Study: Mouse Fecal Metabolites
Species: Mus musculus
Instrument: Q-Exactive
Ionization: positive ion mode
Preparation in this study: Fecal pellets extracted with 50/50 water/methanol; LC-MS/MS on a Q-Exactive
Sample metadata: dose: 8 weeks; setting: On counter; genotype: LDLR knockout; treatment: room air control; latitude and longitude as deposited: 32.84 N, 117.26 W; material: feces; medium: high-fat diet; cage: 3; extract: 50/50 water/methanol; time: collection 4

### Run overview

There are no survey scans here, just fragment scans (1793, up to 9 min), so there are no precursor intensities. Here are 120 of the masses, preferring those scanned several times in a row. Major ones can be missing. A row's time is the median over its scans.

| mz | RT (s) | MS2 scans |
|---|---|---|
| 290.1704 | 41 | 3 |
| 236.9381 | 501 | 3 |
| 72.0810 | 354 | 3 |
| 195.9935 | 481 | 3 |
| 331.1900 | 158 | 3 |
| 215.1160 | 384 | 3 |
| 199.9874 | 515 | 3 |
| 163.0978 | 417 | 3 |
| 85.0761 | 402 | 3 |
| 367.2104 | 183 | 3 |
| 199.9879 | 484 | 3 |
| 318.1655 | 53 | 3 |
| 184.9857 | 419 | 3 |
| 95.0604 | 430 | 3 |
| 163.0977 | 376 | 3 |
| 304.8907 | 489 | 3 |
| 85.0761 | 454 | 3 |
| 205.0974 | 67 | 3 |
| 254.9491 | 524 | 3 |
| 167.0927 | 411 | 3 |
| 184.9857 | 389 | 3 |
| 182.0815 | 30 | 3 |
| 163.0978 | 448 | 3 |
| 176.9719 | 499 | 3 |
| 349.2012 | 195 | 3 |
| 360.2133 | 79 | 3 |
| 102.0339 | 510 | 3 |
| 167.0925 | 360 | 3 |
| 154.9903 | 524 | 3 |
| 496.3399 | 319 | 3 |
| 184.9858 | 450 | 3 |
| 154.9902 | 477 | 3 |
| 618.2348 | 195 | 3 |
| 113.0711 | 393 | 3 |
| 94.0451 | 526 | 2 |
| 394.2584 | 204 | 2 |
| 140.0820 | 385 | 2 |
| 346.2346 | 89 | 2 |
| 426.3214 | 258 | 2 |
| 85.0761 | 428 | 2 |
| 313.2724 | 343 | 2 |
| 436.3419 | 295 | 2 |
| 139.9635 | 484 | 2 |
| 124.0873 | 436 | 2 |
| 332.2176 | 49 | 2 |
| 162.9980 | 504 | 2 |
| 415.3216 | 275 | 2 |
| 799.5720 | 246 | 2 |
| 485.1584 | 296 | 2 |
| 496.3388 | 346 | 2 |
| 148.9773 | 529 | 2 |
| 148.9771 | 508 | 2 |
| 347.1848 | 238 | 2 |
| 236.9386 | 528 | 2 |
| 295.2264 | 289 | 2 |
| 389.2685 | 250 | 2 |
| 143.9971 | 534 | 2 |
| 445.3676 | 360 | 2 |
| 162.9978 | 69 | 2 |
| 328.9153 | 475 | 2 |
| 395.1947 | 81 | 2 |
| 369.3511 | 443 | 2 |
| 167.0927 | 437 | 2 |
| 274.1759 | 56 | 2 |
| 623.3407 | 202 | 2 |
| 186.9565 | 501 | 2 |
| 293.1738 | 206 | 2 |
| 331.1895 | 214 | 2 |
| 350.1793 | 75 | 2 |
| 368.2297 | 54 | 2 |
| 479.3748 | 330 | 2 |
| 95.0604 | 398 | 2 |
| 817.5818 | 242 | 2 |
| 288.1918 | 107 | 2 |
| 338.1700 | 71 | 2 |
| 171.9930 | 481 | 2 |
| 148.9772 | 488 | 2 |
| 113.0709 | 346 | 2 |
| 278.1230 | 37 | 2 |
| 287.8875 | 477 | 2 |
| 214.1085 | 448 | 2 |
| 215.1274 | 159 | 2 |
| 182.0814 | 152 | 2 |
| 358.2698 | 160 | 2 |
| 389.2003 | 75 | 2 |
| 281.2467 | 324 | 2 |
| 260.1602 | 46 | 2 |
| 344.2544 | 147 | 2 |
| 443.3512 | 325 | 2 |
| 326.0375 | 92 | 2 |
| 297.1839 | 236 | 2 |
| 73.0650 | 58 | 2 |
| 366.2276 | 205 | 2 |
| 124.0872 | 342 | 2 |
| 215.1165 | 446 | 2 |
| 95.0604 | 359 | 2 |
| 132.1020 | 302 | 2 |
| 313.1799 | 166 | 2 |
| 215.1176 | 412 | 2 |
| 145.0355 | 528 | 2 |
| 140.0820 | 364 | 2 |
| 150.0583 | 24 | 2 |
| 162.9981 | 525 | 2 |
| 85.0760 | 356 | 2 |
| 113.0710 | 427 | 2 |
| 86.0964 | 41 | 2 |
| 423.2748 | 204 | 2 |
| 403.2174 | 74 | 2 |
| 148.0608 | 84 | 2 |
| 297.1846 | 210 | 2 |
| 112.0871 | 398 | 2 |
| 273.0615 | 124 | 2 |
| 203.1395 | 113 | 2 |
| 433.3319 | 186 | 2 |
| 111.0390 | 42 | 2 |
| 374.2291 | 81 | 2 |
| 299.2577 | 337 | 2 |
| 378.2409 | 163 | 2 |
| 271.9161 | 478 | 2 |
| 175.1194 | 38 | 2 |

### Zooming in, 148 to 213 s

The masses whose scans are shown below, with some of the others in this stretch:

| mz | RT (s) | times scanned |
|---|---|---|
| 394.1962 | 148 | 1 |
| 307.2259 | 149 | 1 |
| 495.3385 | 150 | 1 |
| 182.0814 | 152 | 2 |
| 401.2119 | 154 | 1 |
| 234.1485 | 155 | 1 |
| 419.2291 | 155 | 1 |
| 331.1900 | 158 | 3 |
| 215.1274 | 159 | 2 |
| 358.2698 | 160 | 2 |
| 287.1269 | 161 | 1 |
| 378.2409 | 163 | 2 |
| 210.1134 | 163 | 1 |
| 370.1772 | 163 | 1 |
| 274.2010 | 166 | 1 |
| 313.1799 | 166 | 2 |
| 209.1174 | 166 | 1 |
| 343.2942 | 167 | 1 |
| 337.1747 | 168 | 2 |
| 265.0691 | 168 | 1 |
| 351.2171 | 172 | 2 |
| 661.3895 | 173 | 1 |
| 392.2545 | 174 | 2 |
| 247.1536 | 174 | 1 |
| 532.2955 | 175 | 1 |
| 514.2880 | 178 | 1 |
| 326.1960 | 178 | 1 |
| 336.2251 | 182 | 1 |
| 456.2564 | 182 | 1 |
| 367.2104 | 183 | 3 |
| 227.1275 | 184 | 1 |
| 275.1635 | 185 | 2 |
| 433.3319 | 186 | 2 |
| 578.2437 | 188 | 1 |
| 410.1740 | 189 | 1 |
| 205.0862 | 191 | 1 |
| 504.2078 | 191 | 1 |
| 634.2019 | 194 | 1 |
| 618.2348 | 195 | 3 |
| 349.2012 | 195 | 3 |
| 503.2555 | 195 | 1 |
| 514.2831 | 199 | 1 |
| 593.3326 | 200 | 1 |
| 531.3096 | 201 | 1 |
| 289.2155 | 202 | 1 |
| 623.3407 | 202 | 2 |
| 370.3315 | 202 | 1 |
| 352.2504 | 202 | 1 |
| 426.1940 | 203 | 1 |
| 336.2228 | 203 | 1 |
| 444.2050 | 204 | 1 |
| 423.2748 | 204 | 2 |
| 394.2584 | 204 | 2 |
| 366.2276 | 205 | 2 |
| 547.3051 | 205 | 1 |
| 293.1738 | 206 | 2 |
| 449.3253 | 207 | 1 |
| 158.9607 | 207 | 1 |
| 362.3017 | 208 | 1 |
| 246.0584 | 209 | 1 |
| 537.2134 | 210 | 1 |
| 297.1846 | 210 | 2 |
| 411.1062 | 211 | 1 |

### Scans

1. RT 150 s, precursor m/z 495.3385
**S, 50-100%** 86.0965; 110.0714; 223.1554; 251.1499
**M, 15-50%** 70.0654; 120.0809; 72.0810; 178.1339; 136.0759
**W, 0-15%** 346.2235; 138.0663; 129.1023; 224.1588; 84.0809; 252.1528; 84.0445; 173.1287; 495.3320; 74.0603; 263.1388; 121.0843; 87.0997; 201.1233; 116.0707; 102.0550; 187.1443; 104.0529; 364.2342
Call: By mass alone: 120.0809 C8H10N+, 116.0707 C5H10NO2+, 102.0550 C4H8NO2+, 86.0965 C5H12N+, 84.0809 C5H10N+, 84.0445 C4H6NO+, 74.0603 C3H8NO+, 72.0810 C4H10N+, 70.0654 C4H8N+.

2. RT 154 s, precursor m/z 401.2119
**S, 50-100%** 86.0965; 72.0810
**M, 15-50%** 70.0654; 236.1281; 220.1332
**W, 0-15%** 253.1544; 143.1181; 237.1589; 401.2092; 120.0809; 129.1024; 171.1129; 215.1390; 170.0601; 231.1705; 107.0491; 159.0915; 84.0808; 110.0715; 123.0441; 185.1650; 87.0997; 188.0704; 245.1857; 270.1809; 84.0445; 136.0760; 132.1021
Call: By mass alone: 159.0915 C10H11N2+, 120.0809 C8H10N+, 86.0965 C5H12N+, 84.0808 C5H10N+, 72.0810 C4H10N+, 70.0654 C4H8N+.

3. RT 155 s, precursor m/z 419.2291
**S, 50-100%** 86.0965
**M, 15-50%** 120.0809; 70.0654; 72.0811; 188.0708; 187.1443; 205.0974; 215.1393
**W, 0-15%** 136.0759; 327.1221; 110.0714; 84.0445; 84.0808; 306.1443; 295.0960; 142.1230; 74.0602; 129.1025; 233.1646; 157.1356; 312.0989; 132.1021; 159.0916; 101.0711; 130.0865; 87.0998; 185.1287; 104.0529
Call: [M+H]+ of C21H30N4O5; a weak lead is CCC(C)C(N)C(=O)NC(C(=O)NC(Cc1c[nH]c2ccccc12)C(=O)O)C(C)O or something close to it. Confidence 0.52. Class: Polypeptides.
Fragment ions:
- 70.0654 C4H8N+
- 72.0811 C4H10N+
- 74.0602 C3H8NO+
- 84.0445 C4H6NO+
- 84.0808 C5H10N+
- 86.0965 C5H12N+
- 101.0711 C4H9N2O+
- 110.0714 C5H8N3+
- 120.0809 C8H10N+
- 129.1025 C6H13N2O+
- 130.0865 C6H12NO2+
- 132.1021 C6H14NO2+
- 136.0759 C8H10NO+
- 142.1230 C8H16NO+
- 159.0916 C10H11N2+
- 185.1287 C9H17N2O2+
- 187.1443 C9H19N2O2+
- 188.0708 C11H10NO2+
- 205.0974 C11H13N2O2+
- 215.1393 C10H19N2O3+
- 233.1646 C14H21N2O+
- 306.1443 C15H20N3O4+
Structure candidates for C21H30N4O5 [M+H]+, most likely first:
- 0.34 CCC(C)C(N)C(=O)NC(C(=O)NC(Cc1c[nH]c2ccccc12)C(=O)O)C(C)O
- 0.03 CCC(C)C(NC(=O)C(N)C(C)O)C(=O)NC(Cc1c[nH]c2ccccc12)C(=O)O
- 0.63 not listed

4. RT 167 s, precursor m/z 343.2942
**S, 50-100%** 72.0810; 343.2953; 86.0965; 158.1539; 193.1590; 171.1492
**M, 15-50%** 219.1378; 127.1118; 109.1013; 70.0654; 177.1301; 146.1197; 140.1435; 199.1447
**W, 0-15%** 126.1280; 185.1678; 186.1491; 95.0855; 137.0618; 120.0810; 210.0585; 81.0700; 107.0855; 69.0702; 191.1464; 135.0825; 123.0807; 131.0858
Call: Tentative composition C19H39N2O3+. Confidence 0.50.
Fragment ions:
- 69.0702 C5H9+
- 70.0654 C4H8N+
- 72.0810 C4H10N+
- 81.0700 C6H9+
- 86.0965 C5H12N+
- 95.0855 C7H11+
- 107.0855 C8H11+
- 109.1013 C8H13+
- 120.0810 C8H10N+
- 123.0807 C8H11O+
- 126.1280 C8H16N+
- 127.1118 C8H15O+
- 131.0858 C10H11+
- 140.1435 C9H18N+
- 158.1539 C9H20NO+
- 171.1492 C9H19N2O+
- 186.1491 C10H20NO2+
- 199.1447 C10H19N2O2+
- 343.2953 C19H39N2O3+ (precursor)

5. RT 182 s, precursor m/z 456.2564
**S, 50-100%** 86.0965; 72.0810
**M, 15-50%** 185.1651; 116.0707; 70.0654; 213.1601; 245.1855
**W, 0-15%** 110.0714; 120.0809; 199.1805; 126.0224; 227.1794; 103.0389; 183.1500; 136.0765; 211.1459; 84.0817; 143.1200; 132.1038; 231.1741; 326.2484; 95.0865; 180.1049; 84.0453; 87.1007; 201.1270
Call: By mass alone: 136.0765 C8H10NO+, 120.0809 C8H10N+, 116.0707 C5H10NO2+, 103.0389 C4H7O3+, 86.0965 C5H12N+, 72.0810 C4H10N+, 70.0654 C4H8N+.

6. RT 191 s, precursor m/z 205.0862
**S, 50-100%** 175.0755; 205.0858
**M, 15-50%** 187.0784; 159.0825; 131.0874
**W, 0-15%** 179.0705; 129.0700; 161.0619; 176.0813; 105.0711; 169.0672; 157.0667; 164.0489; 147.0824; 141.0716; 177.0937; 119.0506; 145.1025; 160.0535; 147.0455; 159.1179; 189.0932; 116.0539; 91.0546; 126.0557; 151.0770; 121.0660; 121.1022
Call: Tentative composition C12H13O3+. Another ion of the same compound would help confirm this.

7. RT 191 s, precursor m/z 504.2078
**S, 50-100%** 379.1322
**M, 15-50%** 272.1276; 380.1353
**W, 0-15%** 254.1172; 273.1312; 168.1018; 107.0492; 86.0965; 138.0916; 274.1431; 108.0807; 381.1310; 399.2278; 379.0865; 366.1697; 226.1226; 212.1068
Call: By mass alone: 108.0807 C7H10N+, 86.0965 C5H12N+.

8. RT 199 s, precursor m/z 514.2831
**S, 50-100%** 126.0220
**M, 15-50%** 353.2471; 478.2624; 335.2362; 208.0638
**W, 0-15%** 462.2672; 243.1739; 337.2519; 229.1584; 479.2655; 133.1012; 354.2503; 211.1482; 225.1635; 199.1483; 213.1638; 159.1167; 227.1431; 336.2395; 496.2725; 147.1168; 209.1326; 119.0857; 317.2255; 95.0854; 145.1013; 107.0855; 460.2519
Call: [M+H]+ of C26H43NO7S; best candidate, uncertain: 7-oxo-taurodeoxycholate, CC(CCC(=O)NCCS(=O)(=O)O)C1CCC2C3C(=O)CC4CC(O)CCC4(C)C3CC(O)C12C. Confidence 0.50. Class: Steroids and steroid derivatives.
Fragment ions:
- 95.0854 C7H11+
- 107.0855 C8H11+
- 119.0857 C9H11+
- 126.0220 C2H8NO3S+
- 133.1012 C10H13+
- 145.1013 C11H13+
- 147.1168 C11H15+
- 159.1167 C12H15+
- 199.1483 C15H19+
- 208.0638 C7H14NO4S+
- 209.1326 C16H17+
- 211.1482 C16H19+
- 213.1638 C16H21+
- 225.1635 C17H21+
- 227.1431 C16H19O+
- 229.1584 C16H21O+
- 243.1739 C17H23O+
- 317.2255 C24H29+
- 335.2362 C24H31O+
- 337.2519 C24H33O+
- 353.2471 C24H33O2+
- 460.2519 C26H38NO4S+
- 478.2624 C26H40NO5S+
- 496.2725 C26H42NO6S+
Structure candidates for C26H43NO7S [M+H]+, most likely first:
- 0.50 7-oxo-taurodeoxycholate, CC(CCC(=O)NCCS(=O)(=O)O)C1CCC2C3C(=O)CC4CC(O)CCC4(C)C3CC(O)C12C
- 0.50 not listed

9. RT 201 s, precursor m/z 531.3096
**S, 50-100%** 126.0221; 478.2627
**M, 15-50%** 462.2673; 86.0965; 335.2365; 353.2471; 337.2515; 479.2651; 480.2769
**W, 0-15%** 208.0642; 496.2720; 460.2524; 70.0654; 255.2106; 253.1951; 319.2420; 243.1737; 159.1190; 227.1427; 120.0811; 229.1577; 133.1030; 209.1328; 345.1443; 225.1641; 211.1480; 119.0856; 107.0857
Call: Elutes with scan 8, and the two masses fit one molecule, C26H43NO7S, as [M+H]+ there and [M+NH4]+ here. So this ion is probably C26H47N2O7S+.
Fragment ions:
- 70.0654 C4H8N+
- 86.0965 C5H12N+
- 107.0857 C8H11+
- 119.0856 C9H11+
- 120.0811 C8H10N+
- 126.0221 C2H8NO3S+
- 208.0642 C7H14NO4S+
- 211.1480 C16H19+
- 225.1641 C17H21+
- 227.1427 C16H19O+
- 229.1577 C16H21O+
- 243.1737 C17H23O+
- 253.1951 C19H25+
- 255.2106 C19H27+
- 460.2524 C26H38NO4S+
- 478.2627 C26H40NO5S+
- 496.2720 C26H42NO6S+
Structure candidates for C26H43NO7S [M+NH4]+, most likely first:
- 0.14 CC(CCC(=O)NCCS(=O)(=O)O)C1CCC2C3C(=O)C(O)C4CC(O)CCC4(C)C3CCC12C (in silico)
- 0.86 not listed

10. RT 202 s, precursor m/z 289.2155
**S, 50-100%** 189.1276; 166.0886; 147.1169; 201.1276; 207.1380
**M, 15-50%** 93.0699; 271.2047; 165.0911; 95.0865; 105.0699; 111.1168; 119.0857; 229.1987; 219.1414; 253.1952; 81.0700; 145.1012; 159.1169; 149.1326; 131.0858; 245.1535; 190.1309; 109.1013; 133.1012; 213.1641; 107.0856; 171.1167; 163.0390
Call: Tentative composition C19H29O2+. This scan alone may not settle the call. Confidence 0.86.
Fragment ions:
- 81.0700 C6H9+
- 93.0699 C7H9+
- 95.0865 C7H11+
- 105.0699 C8H9+
- 107.0856 C8H11+
- 109.1013 C8H13+
- 111.1168 C8H15+
- 119.0857 C9H11+
- 131.0858 C10H11+
- 133.1012 C10H13+
- 145.1012 C11H13+
- 147.1169 C11H15+
- 149.1326 C11H17+
- 159.1169 C12H15+
- 165.0911 C10H13O2+
- 171.1167 C13H15+
- 189.1276 C13H17O+
- 201.1276 C14H17O+
- 207.1380 C13H19O2+
- 213.1641 C16H21+
- 245.1535 C16H21O2+
- 253.1952 C19H25+
- 271.2047 C19H27O+

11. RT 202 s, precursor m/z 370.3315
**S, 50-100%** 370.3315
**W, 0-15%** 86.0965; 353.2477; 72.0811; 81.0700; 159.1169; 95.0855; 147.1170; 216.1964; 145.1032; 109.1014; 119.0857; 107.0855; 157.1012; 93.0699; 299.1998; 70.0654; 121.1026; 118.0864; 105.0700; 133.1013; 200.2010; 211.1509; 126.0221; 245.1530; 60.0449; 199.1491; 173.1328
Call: Tentative composition C22H44NO3+. Confidence 0.75.
Fragment ions:
- 60.0449 C2H6NO+
- 70.0654 C4H8N+
- 72.0811 C4H10N+
- 81.0700 C6H9+
- 86.0965 C5H12N+
- 93.0699 C7H9+
- 95.0855 C7H11+
- 105.0700 C8H9+
- 107.0855 C8H11+
- 109.1014 C8H13+
- 118.0864 C5H12NO2+
- 119.0857 C9H11+
- 133.1013 C10H13+
- 147.1170 C11H15+
- 157.1012 C12H13+
- 159.1169 C12H15+
- 173.1328 C13H17+
- 199.1491 C15H19+
- 200.2010 C12H26NO+
- 216.1964 C12H26NO2+
- 370.3315 C22H44NO3+ (precursor)

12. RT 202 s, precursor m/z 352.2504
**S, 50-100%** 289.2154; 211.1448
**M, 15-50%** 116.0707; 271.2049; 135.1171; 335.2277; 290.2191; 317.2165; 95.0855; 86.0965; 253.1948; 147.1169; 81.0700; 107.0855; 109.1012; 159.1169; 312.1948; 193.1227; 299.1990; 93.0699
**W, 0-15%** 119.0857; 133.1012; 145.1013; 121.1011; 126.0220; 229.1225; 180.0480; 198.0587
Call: Tentative composition C20H34NO4+. Confidence 0.58.
Fragment ions:
- 81.0700 C6H9+
- 93.0699 C7H9+
- 95.0855 C7H11+
- 107.0855 C8H11+
- 109.1012 C8H13+
- 119.0857 C9H11+
- 121.1011 C9H13+
- 133.1012 C10H13+
- 135.1171 C10H15+
- 145.1013 C11H13+
- 147.1169 C11H15+
- 159.1169 C12H15+
- 193.1227 C12H17O2+
- 253.1948 C19H25+
- 271.2049 C19H27O+
- 289.2154 C19H29O2+
- 299.1990 C20H27O2+

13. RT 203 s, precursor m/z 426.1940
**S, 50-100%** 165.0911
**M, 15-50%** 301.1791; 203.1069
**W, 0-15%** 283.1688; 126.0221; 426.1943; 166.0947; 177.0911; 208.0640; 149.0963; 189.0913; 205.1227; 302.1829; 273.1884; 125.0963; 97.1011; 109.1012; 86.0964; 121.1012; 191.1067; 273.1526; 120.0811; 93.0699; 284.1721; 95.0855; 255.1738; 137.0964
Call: Likely formula C21H31NO6S ([M+H]+, ion C21H32NO6S+). Confidence 0.83.
Fragment ions:
- 86.0964 C5H12N+
- 97.1011 C7H13+
- 109.1012 C8H13+
- 121.1012 C9H13+
- 125.0963 C8H13O+
- 126.0221 C2H8NO3S+
- 149.0963 C10H13O+
- 165.0911 C10H13O2+
- 177.0911 C11H13O2+
- 189.0913 C12H13O2+
- 191.1067 C12H15O2+
- 203.1069 C13H15O2+
- 205.1227 C13H17O2+
- 208.0640 C7H14NO4S+
- 273.1526 C14H25O3S+
- 273.1884 C15H29O2S+
- 283.1688 C19H23O2+
- 301.1791 C19H25O3+
- 426.1943 C21H32NO6S+ (precursor)

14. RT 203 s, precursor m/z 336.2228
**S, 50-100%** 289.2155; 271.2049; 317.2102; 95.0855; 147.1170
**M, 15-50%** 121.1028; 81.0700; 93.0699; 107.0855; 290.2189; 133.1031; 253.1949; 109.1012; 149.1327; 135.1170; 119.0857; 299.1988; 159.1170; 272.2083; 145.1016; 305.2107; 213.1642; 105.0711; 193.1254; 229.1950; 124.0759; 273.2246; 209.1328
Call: Tentative composition C20H31O4+. What was isolated is the M+1 isotope of that ion. Confidence 0.89.

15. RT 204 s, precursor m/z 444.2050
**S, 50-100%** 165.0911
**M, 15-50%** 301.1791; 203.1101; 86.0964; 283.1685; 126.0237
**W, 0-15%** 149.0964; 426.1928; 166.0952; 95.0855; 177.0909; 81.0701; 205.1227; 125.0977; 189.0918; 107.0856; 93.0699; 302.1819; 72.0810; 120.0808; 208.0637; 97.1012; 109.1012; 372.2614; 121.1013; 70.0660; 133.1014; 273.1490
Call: By mass alone: 133.1014 C10H13+, 121.1013 C9H13+, 120.0808 C8H10N+, 109.1012 C8H13+, 107.0856 C8H11+, 97.1012 C7H13+, 95.0855 C7H11+, 93.0699 C7H9+, 86.0964 C5H12N+, 81.0701 C6H9+, 72.0810 C4H10N+, 70.0660 C4H8N+.

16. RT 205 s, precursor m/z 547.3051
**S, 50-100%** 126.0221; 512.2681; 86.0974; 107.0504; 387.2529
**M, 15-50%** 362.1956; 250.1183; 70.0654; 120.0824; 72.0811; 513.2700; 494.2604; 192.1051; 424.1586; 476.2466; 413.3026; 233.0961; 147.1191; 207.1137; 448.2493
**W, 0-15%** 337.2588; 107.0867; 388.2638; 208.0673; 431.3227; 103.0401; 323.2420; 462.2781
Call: Tentative composition C26H47N2O8S+. Another ion of the same compound would help confirm this. Confidence 0.82.
Fragment ions:
- 70.0654 C4H8N+
- 72.0811 C4H10N+
- 86.0974 C5H12N+
- 103.0401 C4H7O3+
- 126.0221 C2H8NO3S+
- 192.1051 C8H18NO2S+
- 207.1137 C11H15N2O2+
- 208.0673 C10H12N2OS+•
- 337.2588 C17H37O6+
- 387.2529 C24H35O4+
- 413.3026 C22H41N2O5+
- 476.2466 C26H38NO5S+
- 494.2604 C26H40NO6S+
- 512.2681 C26H42NO7S+

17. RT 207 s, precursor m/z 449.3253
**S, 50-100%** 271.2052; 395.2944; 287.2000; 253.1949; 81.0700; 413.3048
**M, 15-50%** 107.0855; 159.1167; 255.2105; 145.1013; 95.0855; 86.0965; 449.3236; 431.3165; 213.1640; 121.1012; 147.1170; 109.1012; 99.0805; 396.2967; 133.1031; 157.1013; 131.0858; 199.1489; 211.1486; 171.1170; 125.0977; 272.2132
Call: Precursor loses H2O to 431.3165, 2 H2O to 413.3048, 3 H2O to 395.2944. By mass alone: 171.1170 C13H15+, 159.1167 C12H15+, 157.1013 C12H13+, 147.1170 C11H15+, 145.1013 C11H13+, 131.0858 C10H11+, 121.1012 C9H13+, 109.1012 C8H13+, 107.0855 C8H11+, 95.0855 C7H11+, 86.0965 C5H12N+, 81.0700 C6H9+.

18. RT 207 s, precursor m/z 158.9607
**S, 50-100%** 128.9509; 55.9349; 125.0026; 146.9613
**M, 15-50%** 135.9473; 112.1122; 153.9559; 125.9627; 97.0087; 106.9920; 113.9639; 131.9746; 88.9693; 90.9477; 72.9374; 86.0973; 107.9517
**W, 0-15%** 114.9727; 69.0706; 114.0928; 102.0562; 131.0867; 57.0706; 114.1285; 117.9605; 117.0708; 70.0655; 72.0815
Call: Likely inorganic or metal-containing ion. Confidence 0.80.

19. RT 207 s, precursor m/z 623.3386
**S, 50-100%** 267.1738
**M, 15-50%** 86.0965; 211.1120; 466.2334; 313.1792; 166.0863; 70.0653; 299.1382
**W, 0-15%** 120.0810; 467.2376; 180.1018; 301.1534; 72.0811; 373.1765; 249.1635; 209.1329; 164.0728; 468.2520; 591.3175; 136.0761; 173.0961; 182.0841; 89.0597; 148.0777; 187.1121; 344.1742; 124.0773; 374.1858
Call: By mass alone: 136.0761 C8H10NO+, 120.0810 C8H10N+, 89.0597 C4H9O2+, 86.0965 C5H12N+, 72.0811 C4H10N+, 70.0653 C4H8N+.

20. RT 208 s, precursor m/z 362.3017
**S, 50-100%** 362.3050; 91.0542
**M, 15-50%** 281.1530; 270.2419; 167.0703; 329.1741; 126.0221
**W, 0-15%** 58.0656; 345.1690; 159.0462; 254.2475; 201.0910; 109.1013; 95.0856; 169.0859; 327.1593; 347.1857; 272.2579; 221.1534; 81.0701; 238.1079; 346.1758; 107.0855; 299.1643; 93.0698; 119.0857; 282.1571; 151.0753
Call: By mass alone: 119.0857 C9H11+, 109.1013 C8H13+, 107.0855 C8H11+, 95.0856 C7H11+, 93.0698 C7H9+, 91.0542 C7H7+, 81.0701 C6H9+, 58.0656 C3H8N+.

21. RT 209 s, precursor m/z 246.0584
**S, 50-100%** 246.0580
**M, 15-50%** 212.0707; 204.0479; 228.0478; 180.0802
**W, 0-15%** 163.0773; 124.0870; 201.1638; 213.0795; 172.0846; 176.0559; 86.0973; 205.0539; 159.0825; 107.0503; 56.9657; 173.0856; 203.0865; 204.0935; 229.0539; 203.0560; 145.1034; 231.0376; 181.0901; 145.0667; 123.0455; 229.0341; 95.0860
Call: Tentative composition C13H12NO2S+.

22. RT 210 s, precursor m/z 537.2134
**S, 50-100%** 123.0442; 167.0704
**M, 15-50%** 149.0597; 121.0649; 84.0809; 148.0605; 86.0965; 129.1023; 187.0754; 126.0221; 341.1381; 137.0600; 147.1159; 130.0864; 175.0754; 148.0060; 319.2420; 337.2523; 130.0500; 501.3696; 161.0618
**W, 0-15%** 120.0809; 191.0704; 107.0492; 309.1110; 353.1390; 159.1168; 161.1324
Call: By mass alone: 161.1324 C12H17+, 159.1168 C12H15+, 130.0500 C5H8NO3+, 120.0809 C8H10N+, 86.0965 C5H12N+, 84.0809 C5H10N+.

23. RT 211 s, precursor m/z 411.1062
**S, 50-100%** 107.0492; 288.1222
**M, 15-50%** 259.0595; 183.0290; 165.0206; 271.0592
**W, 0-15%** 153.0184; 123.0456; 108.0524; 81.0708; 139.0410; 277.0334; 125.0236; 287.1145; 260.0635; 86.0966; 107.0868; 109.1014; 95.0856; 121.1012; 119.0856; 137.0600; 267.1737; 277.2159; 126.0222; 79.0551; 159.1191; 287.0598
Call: Tentative composition C22H19O8+. Confidence 0.61.
Fragment ions:
- 79.0551 C6H7+
- 81.0708 C6H9+
- 95.0856 C7H11+
- 107.0492 C7H7O+
- 119.0856 C9H11+
- 125.0236 C6H5O3+
- 137.0600 C8H9O2+
- 153.0184 C7H5O4+
- 183.0290 C8H7O5+
- 259.0595 C14H11O5+
- 271.0592 C15H11O5+
- 277.0334 C13H9O7+
Structure candidates for C22H18O8 [M+H]+, most likely first:
- 0.23 O=C1c2c(cc(O)c(Cc3ccc(O)cc3)c2O)OC(c2ccc(O)c(O)c2)C1O
- 0.14 O=C1c2c(O)cc(O)c(Cc3ccc(O)cc3)c2OC(c2ccc(O)c(O)c2)C1O
- 0.63 not listed

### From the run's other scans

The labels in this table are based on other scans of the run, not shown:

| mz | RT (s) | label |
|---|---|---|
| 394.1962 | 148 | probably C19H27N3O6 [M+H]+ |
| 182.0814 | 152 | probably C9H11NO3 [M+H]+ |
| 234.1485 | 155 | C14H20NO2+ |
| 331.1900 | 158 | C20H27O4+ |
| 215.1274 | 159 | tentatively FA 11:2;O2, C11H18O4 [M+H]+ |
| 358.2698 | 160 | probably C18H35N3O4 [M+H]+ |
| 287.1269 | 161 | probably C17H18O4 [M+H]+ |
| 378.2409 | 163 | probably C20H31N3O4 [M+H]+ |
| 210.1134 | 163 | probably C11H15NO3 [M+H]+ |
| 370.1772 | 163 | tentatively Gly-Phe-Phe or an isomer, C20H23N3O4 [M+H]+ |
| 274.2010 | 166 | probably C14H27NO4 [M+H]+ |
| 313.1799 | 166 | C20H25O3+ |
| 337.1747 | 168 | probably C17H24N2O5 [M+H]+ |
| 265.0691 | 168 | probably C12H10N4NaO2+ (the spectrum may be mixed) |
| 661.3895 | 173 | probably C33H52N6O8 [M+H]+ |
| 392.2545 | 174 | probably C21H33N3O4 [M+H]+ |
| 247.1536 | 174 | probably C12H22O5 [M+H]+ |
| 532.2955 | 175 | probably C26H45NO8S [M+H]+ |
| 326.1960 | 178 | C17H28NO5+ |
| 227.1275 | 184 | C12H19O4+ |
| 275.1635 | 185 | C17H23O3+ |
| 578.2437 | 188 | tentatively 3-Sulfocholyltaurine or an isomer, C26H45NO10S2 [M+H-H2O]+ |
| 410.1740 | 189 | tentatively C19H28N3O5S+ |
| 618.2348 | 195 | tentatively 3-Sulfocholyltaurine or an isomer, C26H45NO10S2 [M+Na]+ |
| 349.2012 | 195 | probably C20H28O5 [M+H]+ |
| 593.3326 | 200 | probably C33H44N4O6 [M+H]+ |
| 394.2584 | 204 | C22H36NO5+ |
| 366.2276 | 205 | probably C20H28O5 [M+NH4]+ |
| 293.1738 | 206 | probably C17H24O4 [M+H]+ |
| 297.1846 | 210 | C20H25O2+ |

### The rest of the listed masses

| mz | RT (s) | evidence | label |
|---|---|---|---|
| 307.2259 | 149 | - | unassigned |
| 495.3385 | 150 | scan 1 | unassigned |
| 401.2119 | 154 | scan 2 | unassigned |
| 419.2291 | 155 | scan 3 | tentatively CCC(C)C(N)C(=O)NC(C(=O)NC(Cc1c[nH]c2ccccc12)C(=O)O)C(C)O or an isomer, C21H30N4O5 [M+H]+ |
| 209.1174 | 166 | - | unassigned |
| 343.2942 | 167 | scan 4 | tentatively C19H39N2O3+ |
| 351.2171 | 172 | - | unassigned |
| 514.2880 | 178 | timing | probably [M+H-H2O]+ of the molecule that gives 532.2955 (C26H45NO8S) |
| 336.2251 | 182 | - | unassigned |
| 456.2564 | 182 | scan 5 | unassigned |
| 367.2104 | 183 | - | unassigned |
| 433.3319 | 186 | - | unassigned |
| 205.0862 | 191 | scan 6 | tentatively C12H13O3+ |
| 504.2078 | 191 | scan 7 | unassigned |
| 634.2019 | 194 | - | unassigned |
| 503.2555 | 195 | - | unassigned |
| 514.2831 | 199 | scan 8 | tentatively 7-oxo-taurodeoxycholate, C26H43NO7S [M+H]+ |
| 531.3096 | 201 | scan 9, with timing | probably [M+NH4]+ of the molecule that gives 514.2831 (tentatively 7-oxo-taurodeoxycholate) |
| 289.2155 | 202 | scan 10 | tentatively C19H29O2+ |
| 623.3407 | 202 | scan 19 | unassigned |
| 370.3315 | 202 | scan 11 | tentatively C22H44NO3+ |
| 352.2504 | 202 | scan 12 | tentatively C20H34NO4+ |
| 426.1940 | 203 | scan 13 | probably C21H31NO6S [M+H]+ |
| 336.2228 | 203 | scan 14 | perhaps an isotope peak of C20H31O4+ |
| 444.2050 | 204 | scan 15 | unassigned |
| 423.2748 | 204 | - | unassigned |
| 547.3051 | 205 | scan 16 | tentatively C26H47N2O8S+ |
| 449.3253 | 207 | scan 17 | unassigned |
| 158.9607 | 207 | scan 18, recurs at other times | probably an inorganic or metal-containing ion (perhaps background, or a peak's tail) |
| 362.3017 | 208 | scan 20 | unassigned |
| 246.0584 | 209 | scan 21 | tentatively C13H12NO2S+ |
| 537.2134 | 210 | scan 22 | unassigned |
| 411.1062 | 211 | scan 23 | tentatively C22H19O8+ |

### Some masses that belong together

- At 175 s, 2 masses probably come from one molecule, C26H45NO8S: 532.2955 [M+H]+ and 514.2880 [M+H-H2O]+.
- At 199 s, 2 masses probably come from one molecule, tentatively 7-oxo-taurodeoxycholate (C26H43NO7S): 514.2831 [M+H]+ and 531.3096 [M+NH4]+.